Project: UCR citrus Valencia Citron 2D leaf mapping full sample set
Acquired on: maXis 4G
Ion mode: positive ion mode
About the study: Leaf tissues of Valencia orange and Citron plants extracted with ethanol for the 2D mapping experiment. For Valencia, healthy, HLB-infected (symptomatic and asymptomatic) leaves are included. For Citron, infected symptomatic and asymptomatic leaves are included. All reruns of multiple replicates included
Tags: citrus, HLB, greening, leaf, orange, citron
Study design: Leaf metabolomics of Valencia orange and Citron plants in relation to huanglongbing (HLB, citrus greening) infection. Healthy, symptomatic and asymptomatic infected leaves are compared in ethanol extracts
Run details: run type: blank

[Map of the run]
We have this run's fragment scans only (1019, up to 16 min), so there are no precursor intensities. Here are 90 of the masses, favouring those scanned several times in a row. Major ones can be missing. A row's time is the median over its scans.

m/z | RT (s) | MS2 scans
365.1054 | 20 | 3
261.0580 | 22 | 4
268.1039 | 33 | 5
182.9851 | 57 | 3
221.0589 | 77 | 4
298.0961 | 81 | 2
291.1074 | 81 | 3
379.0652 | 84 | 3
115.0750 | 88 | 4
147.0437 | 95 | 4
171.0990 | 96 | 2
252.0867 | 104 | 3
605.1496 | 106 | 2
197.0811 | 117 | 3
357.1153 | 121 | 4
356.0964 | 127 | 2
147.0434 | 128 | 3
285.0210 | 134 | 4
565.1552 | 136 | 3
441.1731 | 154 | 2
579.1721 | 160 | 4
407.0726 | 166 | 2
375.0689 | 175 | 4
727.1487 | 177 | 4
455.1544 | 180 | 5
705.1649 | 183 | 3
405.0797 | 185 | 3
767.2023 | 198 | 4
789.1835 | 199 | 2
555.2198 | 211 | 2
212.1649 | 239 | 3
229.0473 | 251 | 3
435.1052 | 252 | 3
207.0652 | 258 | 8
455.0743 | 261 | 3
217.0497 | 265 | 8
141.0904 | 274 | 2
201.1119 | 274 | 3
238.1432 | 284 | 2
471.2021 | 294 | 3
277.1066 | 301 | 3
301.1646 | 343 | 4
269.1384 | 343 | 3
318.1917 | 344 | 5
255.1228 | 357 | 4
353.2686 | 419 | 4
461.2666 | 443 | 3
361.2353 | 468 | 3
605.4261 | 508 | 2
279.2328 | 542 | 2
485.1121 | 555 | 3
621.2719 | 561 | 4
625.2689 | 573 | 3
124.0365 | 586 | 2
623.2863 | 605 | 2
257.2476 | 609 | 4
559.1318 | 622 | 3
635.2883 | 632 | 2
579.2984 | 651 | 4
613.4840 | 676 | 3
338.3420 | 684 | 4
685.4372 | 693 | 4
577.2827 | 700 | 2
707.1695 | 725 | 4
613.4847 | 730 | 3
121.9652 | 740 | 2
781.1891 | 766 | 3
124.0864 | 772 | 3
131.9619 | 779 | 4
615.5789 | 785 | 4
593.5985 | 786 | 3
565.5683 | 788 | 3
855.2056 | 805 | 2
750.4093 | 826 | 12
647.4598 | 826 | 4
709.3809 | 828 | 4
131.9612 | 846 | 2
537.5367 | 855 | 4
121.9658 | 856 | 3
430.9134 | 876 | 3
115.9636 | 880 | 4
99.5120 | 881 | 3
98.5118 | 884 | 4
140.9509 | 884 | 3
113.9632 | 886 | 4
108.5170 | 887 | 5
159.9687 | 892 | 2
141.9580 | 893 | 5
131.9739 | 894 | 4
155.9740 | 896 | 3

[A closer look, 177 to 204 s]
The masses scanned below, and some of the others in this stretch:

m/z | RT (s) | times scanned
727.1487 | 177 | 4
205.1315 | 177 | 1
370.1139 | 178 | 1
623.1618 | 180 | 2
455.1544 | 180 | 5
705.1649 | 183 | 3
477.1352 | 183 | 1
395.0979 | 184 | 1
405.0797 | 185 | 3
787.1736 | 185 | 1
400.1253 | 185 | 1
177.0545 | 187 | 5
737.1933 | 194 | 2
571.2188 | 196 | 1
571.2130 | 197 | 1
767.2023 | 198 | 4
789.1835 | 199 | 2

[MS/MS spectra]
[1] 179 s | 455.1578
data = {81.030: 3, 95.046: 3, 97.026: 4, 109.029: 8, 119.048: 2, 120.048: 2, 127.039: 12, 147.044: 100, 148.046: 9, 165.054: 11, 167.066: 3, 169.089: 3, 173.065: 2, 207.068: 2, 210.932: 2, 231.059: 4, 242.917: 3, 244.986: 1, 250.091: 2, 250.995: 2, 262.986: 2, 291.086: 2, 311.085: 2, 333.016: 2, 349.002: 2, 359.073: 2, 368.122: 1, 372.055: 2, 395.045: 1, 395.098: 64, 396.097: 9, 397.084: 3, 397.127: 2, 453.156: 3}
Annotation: Likely formula C21H26O11 ([M+H]+, ion C21H27O11+). Class: Cinnamic acids and derivatives.
Assigned peaks:
109.029 C6H5O2+
127.039 C6H7O3+
147.044 C9H7O2+
165.054 C9H9O3+
395.098 C18H19O10+ (C3H8O lost)

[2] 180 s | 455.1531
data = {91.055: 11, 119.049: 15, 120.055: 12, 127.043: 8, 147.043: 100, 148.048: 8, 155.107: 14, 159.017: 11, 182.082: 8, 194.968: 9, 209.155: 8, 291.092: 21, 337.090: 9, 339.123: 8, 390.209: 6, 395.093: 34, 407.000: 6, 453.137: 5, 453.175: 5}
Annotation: Ion formula probably C21H27O11+.
Assigned peaks:
91.055 C7H7+
119.049 C8H7O+
147.043 C9H7O2+
155.107 C9H15O2+
291.092 C8H19O11+
337.090 C16H17O8+
339.123 C20H19O5+
395.093 C18H19O10+ (C3H8O lost)

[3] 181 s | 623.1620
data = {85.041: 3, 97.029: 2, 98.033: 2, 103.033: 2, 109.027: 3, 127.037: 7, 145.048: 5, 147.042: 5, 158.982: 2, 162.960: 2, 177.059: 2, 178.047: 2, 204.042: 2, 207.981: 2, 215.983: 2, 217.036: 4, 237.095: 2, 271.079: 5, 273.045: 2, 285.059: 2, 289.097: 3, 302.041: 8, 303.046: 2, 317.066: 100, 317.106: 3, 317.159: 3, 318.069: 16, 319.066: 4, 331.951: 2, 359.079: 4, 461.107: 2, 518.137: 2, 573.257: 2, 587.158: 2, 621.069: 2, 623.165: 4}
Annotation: [M+H]+ of C28H30O16; a weak lead is COc1cc(-c2oc3cc(O)cc(O)c3c(=O)c2OC2OC(COC(=O)CC(C)(O)CC(=O)O)C(O)C(O)C2O)ccc1O or something close to it.
Assigned peaks:
127.037 C6H7O3+
145.048 C6H9O4+
147.042 C9H7O2+
271.079 C12H15O7+
317.066 C16H13O7+
359.079 C11H19O13+
623.165 precursor

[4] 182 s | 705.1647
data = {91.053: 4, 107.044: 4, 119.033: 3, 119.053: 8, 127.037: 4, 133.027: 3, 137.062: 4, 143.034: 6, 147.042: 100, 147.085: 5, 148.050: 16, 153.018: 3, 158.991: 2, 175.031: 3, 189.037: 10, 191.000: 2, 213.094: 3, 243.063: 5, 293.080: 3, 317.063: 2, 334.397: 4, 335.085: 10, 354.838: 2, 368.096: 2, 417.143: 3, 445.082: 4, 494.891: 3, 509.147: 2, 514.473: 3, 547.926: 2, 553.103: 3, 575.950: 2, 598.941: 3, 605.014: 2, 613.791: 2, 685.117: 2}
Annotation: Ion formula probably C32H33O18+. Another ion of the same compound would help confirm this. Much of the strong signal is not assigned to this ion.

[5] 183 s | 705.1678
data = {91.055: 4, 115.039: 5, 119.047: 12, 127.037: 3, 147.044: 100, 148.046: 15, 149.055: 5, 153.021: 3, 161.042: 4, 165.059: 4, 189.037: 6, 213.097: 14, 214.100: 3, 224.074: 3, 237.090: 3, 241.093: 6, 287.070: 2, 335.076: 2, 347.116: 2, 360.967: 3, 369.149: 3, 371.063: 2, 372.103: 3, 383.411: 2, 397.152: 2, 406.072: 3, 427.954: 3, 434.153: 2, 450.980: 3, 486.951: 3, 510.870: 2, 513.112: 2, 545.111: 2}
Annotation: Best formula C27H30F2N4O16 as [M+H]+; not identified further.
Assigned peaks:
115.039 C5H7O3+
149.055 C4H9N2O4+

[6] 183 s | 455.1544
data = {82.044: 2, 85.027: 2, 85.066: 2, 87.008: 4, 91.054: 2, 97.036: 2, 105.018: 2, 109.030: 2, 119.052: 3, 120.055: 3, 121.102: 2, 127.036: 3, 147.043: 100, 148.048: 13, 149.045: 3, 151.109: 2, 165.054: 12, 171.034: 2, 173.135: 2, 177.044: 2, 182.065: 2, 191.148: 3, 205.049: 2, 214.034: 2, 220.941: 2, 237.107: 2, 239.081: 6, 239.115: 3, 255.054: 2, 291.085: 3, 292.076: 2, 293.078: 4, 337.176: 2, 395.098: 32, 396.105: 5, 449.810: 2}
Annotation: Likely formula C21H26O11 ([M+H]+, ion C21H27O11+).
Assigned peaks:
87.008 C3H3O3+
147.043 C9H7O2+
165.054 C9H9O3+
395.098 C18H19O10+ (C3H8O lost)

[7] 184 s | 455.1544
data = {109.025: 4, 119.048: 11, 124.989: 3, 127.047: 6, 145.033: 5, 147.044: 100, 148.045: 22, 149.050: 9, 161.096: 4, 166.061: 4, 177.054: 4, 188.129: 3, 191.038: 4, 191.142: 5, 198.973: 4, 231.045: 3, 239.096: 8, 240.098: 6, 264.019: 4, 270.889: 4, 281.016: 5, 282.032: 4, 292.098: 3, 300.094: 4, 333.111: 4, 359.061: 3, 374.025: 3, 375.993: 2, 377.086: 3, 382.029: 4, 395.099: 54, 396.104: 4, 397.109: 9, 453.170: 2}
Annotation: Likely formula C21H26O11 ([M+H]+, ion C21H27O11+). This scan alone may not settle the call.
Assigned peaks:
119.048 C8H7O+
147.044 C9H7O2+
177.054 C10H9O3+
191.142 C13H19O+
395.099 C18H19O10+ (C3H8O lost)
397.109 C18H21O10+ (C3H6O lost)

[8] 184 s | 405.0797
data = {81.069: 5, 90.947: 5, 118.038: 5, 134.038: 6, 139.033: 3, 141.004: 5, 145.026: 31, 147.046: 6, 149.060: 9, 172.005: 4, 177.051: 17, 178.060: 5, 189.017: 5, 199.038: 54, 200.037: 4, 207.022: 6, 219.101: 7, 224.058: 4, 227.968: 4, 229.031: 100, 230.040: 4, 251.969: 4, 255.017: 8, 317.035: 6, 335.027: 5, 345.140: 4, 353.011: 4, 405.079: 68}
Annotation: Likely formula C17H18O10 ([M+Na]+, ion C17H18NaO10+).
Candidates for C17H18O10 [M+Na]+, with the chance of each:
COC(=O)C(O)C1OC(=O)C(O)C1OC(=O)C=Cc1ccc(O)c(OC)c1 (10%)
COC(=O)C(CC(=O)O)C(OC(=O)C=Cc1ccc(O)c(OC)c1)C(=O)O (in silico) (8%)
COC(=O)C(OC(=O)C=Cc1ccc(O)c(OC)c1)C(CC(=O)O)C(=O)O (in silico) (3%)
other (79%)
Assigned peaks:
81.069 C6H9+
145.026 C7H6NaO2+
149.060 C9H9O2+
177.051 C8H10NaO3+
199.038 C12H7O3+
219.101 C13H15O3+
229.031 C7H10NaO7+
405.079 precursor

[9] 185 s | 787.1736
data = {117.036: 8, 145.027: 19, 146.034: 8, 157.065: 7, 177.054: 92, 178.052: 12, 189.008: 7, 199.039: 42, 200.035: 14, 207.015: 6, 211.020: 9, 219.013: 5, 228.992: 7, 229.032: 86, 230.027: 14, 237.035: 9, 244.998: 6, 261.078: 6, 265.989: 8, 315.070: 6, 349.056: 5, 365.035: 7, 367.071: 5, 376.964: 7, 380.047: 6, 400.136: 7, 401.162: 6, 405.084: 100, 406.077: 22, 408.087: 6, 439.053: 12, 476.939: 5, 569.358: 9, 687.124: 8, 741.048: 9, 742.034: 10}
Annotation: Elutes with scan 8, and together they fit one molecule, C17H18O10, as [M+Na]+ there and [2M+Na]+ here. That would make the ion C34H36NaO20+.
Assigned peaks:
145.027 C9H5O2+
157.065 C11H9O+
177.054 C10H9O3+
199.039 C12H7O3+
207.015 C6H7O8+
211.020 C7H8NaO6+
219.013 C7H7O8+
349.056 C16H13O9+

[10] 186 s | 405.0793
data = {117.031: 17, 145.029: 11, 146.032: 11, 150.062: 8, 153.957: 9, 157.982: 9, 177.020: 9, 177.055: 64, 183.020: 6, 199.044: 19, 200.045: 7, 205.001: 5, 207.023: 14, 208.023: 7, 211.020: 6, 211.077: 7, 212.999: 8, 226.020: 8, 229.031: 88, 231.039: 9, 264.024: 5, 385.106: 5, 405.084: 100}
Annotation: Formula: undetermined. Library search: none.

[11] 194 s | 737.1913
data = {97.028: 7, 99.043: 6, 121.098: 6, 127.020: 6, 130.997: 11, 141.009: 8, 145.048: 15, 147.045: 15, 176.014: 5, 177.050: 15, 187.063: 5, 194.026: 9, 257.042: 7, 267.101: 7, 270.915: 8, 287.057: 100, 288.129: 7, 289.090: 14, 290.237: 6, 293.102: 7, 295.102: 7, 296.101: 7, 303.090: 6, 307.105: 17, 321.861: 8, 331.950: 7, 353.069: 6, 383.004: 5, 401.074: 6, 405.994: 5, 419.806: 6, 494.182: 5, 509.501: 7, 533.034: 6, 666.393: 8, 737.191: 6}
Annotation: Ion formula probably C33H37O19+.

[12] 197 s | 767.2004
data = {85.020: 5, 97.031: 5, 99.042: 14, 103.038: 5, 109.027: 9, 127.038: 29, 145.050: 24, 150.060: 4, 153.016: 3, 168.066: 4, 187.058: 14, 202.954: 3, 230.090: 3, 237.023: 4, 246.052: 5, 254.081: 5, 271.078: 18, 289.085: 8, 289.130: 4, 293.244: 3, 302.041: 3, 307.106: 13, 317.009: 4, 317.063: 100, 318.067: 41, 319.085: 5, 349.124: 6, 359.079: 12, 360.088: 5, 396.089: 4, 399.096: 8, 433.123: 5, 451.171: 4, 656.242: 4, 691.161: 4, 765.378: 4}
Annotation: Likely formula C34H38O20 ([M+H]+, ion C34H39O20+).
Candidates for C34H38O20 [M+H]+, with the chance of each:
COc1cc(-c2oc3cc(O)cc(O)c3c(=O)c2OC2OC(COC(=O)CC(C)(O)CC(=O)O)C(O)C(O)C2OC2OC(C)C(=O)C(O)C2O)ccc1O (in silico) (11%)
other (89%)
Assigned peaks:
103.038 C4H7O3+
109.027 C6H5O2+
127.038 C6H7O3+
145.050 C6H9O4+
237.023 C7H9O9+
271.078 C12H15O7+
289.085 C19H13O3+
317.063 C16H13O7+
319.085 C9H19O12+
349.124 C25H17O2+
359.079 C11H19O13+
399.096 C10H23O16+
451.171 C26H27O7+

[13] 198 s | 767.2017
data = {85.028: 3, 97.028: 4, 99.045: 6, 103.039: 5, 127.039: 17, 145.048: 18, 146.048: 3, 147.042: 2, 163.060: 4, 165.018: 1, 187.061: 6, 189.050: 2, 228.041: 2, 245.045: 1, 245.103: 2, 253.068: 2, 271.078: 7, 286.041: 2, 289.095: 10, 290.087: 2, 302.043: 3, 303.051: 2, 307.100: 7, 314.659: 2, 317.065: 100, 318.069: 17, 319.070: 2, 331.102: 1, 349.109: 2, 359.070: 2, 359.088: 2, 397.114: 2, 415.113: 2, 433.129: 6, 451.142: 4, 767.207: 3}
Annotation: Likely formula C34H38O20 ([M+H]+, ion C34H39O20+).
Candidates for C34H38O20 [M+H]+, with the chance of each:
COc1cc(-c2oc3cc(O)cc(O)c3c(=O)c2OC2OC(COC(=O)CC(C)(O)CC(=O)O)C(O)C(O)C2OC2OC(C)C(=O)C(O)C2O)ccc1O (in silico) (11%)
other (89%)
Assigned peaks:
99.045 C5H7O2+
103.039 C4H7O3+
127.039 C6H7O3+
145.048 C6H9O4+
307.100 C12H19O9+
317.065 C16H13O7+
451.142 C18H27O13+
767.207 precursor

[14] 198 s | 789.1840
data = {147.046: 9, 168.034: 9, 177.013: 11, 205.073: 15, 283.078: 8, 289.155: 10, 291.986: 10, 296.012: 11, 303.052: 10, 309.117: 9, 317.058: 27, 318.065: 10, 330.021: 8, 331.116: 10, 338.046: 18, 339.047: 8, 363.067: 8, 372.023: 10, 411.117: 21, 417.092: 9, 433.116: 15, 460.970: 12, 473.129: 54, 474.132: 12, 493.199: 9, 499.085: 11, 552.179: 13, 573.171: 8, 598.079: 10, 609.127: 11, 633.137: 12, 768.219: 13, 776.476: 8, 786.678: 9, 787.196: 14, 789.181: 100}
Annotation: Appears at about the same time as scan 12, and together they fit one molecule, C34H38O20, as [M+H]+ there and [M+Na]+ here. So this ion is probably C34H38NaO20+.
Assigned peaks:
633.137 C27H30NaO16+
789.181 precursor

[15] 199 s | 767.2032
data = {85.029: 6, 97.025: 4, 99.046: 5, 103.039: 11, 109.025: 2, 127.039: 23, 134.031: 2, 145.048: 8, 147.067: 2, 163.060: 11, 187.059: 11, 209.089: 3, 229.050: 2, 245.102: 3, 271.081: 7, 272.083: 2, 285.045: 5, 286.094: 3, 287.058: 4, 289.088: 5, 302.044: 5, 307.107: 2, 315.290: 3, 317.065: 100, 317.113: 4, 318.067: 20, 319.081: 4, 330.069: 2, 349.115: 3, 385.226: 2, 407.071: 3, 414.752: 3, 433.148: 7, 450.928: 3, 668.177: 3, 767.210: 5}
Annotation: Likely formula C34H38O20 ([M+H]+, ion C34H39O20+).
Candidates for C34H38O20 [M+H]+, with the chance of each:
COc1cc(-c2oc3cc(O)cc(O)c3c(=O)c2OC2OC(COC(=O)CC(C)(O)CC(=O)O)C(O)C(O)C2OC2OC(C)C(=O)C(O)C2O)ccc1O (in silico) (11%)
other (89%)
Assigned peaks:
85.029 C4H5O2+
103.039 C4H7O3+
127.039 C6H7O3+
145.048 C6H9O4+
163.060 C6H11O5+
187.059 C8H11O5+
271.081 C12H15O7+
285.045 C8H13O11+
287.058 C8H15O11+
317.065 C16H13O7+
319.081 C16H15O7+
433.148 C22H25O9+

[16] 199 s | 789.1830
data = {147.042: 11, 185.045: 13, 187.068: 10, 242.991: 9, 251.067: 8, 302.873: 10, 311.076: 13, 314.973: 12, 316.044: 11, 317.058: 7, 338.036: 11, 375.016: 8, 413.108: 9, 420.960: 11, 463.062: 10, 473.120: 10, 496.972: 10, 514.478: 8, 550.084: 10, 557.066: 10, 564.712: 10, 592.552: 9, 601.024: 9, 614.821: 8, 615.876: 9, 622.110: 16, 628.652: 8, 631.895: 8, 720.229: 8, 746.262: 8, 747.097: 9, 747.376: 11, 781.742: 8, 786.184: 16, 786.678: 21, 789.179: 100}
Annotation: Elutes with scan 12, and the two masses fit one molecule, C34H38O20, as [M+H]+ there and [M+Na]+ here. So this ion is probably C34H38NaO20+.
Assigned peaks:
147.042 C7H8NaO2+
185.045 C8H9O5+
251.067 C14H12NaO3+
311.076 C14H15O8+
413.108 C18H21O11+
601.024 C20H18NaO20+
789.179 precursor

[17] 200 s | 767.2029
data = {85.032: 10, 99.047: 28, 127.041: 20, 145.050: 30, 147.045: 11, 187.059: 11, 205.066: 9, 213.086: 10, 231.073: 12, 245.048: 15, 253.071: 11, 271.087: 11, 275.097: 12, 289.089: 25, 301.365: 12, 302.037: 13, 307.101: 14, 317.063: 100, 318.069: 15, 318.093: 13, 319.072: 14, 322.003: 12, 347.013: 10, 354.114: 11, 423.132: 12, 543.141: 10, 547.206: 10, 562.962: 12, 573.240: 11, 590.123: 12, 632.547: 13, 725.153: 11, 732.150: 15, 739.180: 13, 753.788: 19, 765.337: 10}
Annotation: Ion formula probably C34H39O20+.
Assigned peaks:
145.050 C6H9O4+
147.045 C9H7O2+
187.059 C8H11O5+
205.066 C15H9O+
245.048 C6H13O10+
253.071 C12H13O6+
275.097 C8H19O10+
289.089 C12H17O8+
307.101 C12H19O9+
317.063 C16H13O7+
423.132 C13H27O15+
725.153 C31H33O20+ (C3H6 lost)

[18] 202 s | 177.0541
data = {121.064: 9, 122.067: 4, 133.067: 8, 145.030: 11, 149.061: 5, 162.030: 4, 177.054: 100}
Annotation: The ion is C10H9O3+. This scan alone may not settle the call.

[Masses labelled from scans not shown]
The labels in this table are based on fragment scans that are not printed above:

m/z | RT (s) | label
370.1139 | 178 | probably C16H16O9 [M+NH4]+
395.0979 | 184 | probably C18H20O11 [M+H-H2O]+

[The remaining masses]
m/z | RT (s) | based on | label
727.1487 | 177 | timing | probably [2M+Na]+ of the molecule that gives 370.1139 (C16H16O9)
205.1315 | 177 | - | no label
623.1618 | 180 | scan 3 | tentatively COc1cc(-c2oc3cc(O)cc(O)c3c(=O)c2OC2OC(COC(=O)CC(C)(O)CC(=O)O)C(O)C(O)C2O)ccc1O or an isomer, C28H30O16 [M+H]+
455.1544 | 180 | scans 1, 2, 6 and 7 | probably C21H26O11 [M+H]+
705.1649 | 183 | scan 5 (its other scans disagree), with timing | probably C27H30F2N4O16 [M+H]+, though it may just be [2M+H]+ of the molecule that gives 370.1139 (C16H16O9)
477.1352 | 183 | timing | probably [M+Na]+ of the molecule that gives 455.1544 (C21H26O11)
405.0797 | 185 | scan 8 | probably C17H18O10 [M+Na]+
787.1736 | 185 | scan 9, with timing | probably [2M+Na]+ of the molecule that gives 405.0797 (C17H18O10)
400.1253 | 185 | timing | probably [M+NH4]+ of the molecule that gives 405.0797 (C17H18O10)
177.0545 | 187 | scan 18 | probably C10H9O3+
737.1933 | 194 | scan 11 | tentatively C33H37O19+
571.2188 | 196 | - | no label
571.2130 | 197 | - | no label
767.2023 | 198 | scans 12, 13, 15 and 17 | probably C34H38O20 [M+H]+
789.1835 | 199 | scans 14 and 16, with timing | probably [M+Na]+ of the molecule that gives 767.2023 (C34H38O20)

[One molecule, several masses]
- At 178 s, 2 masses probably come from one molecule, C16H16O9: 370.1139 [M+NH4]+ and 727.1487 [2M+Na]+.
- At 180 s, 2 masses probably come from one molecule, C21H26O11: 455.1544 [M+H]+ and 477.1352 [M+Na]+.
- At 185 s, 3 masses probably come from one molecule, C17H18O10: 405.0797 [M+Na]+, 400.1253 [M+NH4]+ and 787.1736 [2M+Na]+.
- At 198 s, 2 masses probably come from one molecule, C34H38O20: 767.2023 [M+H]+ and 789.1835 [M+Na]+.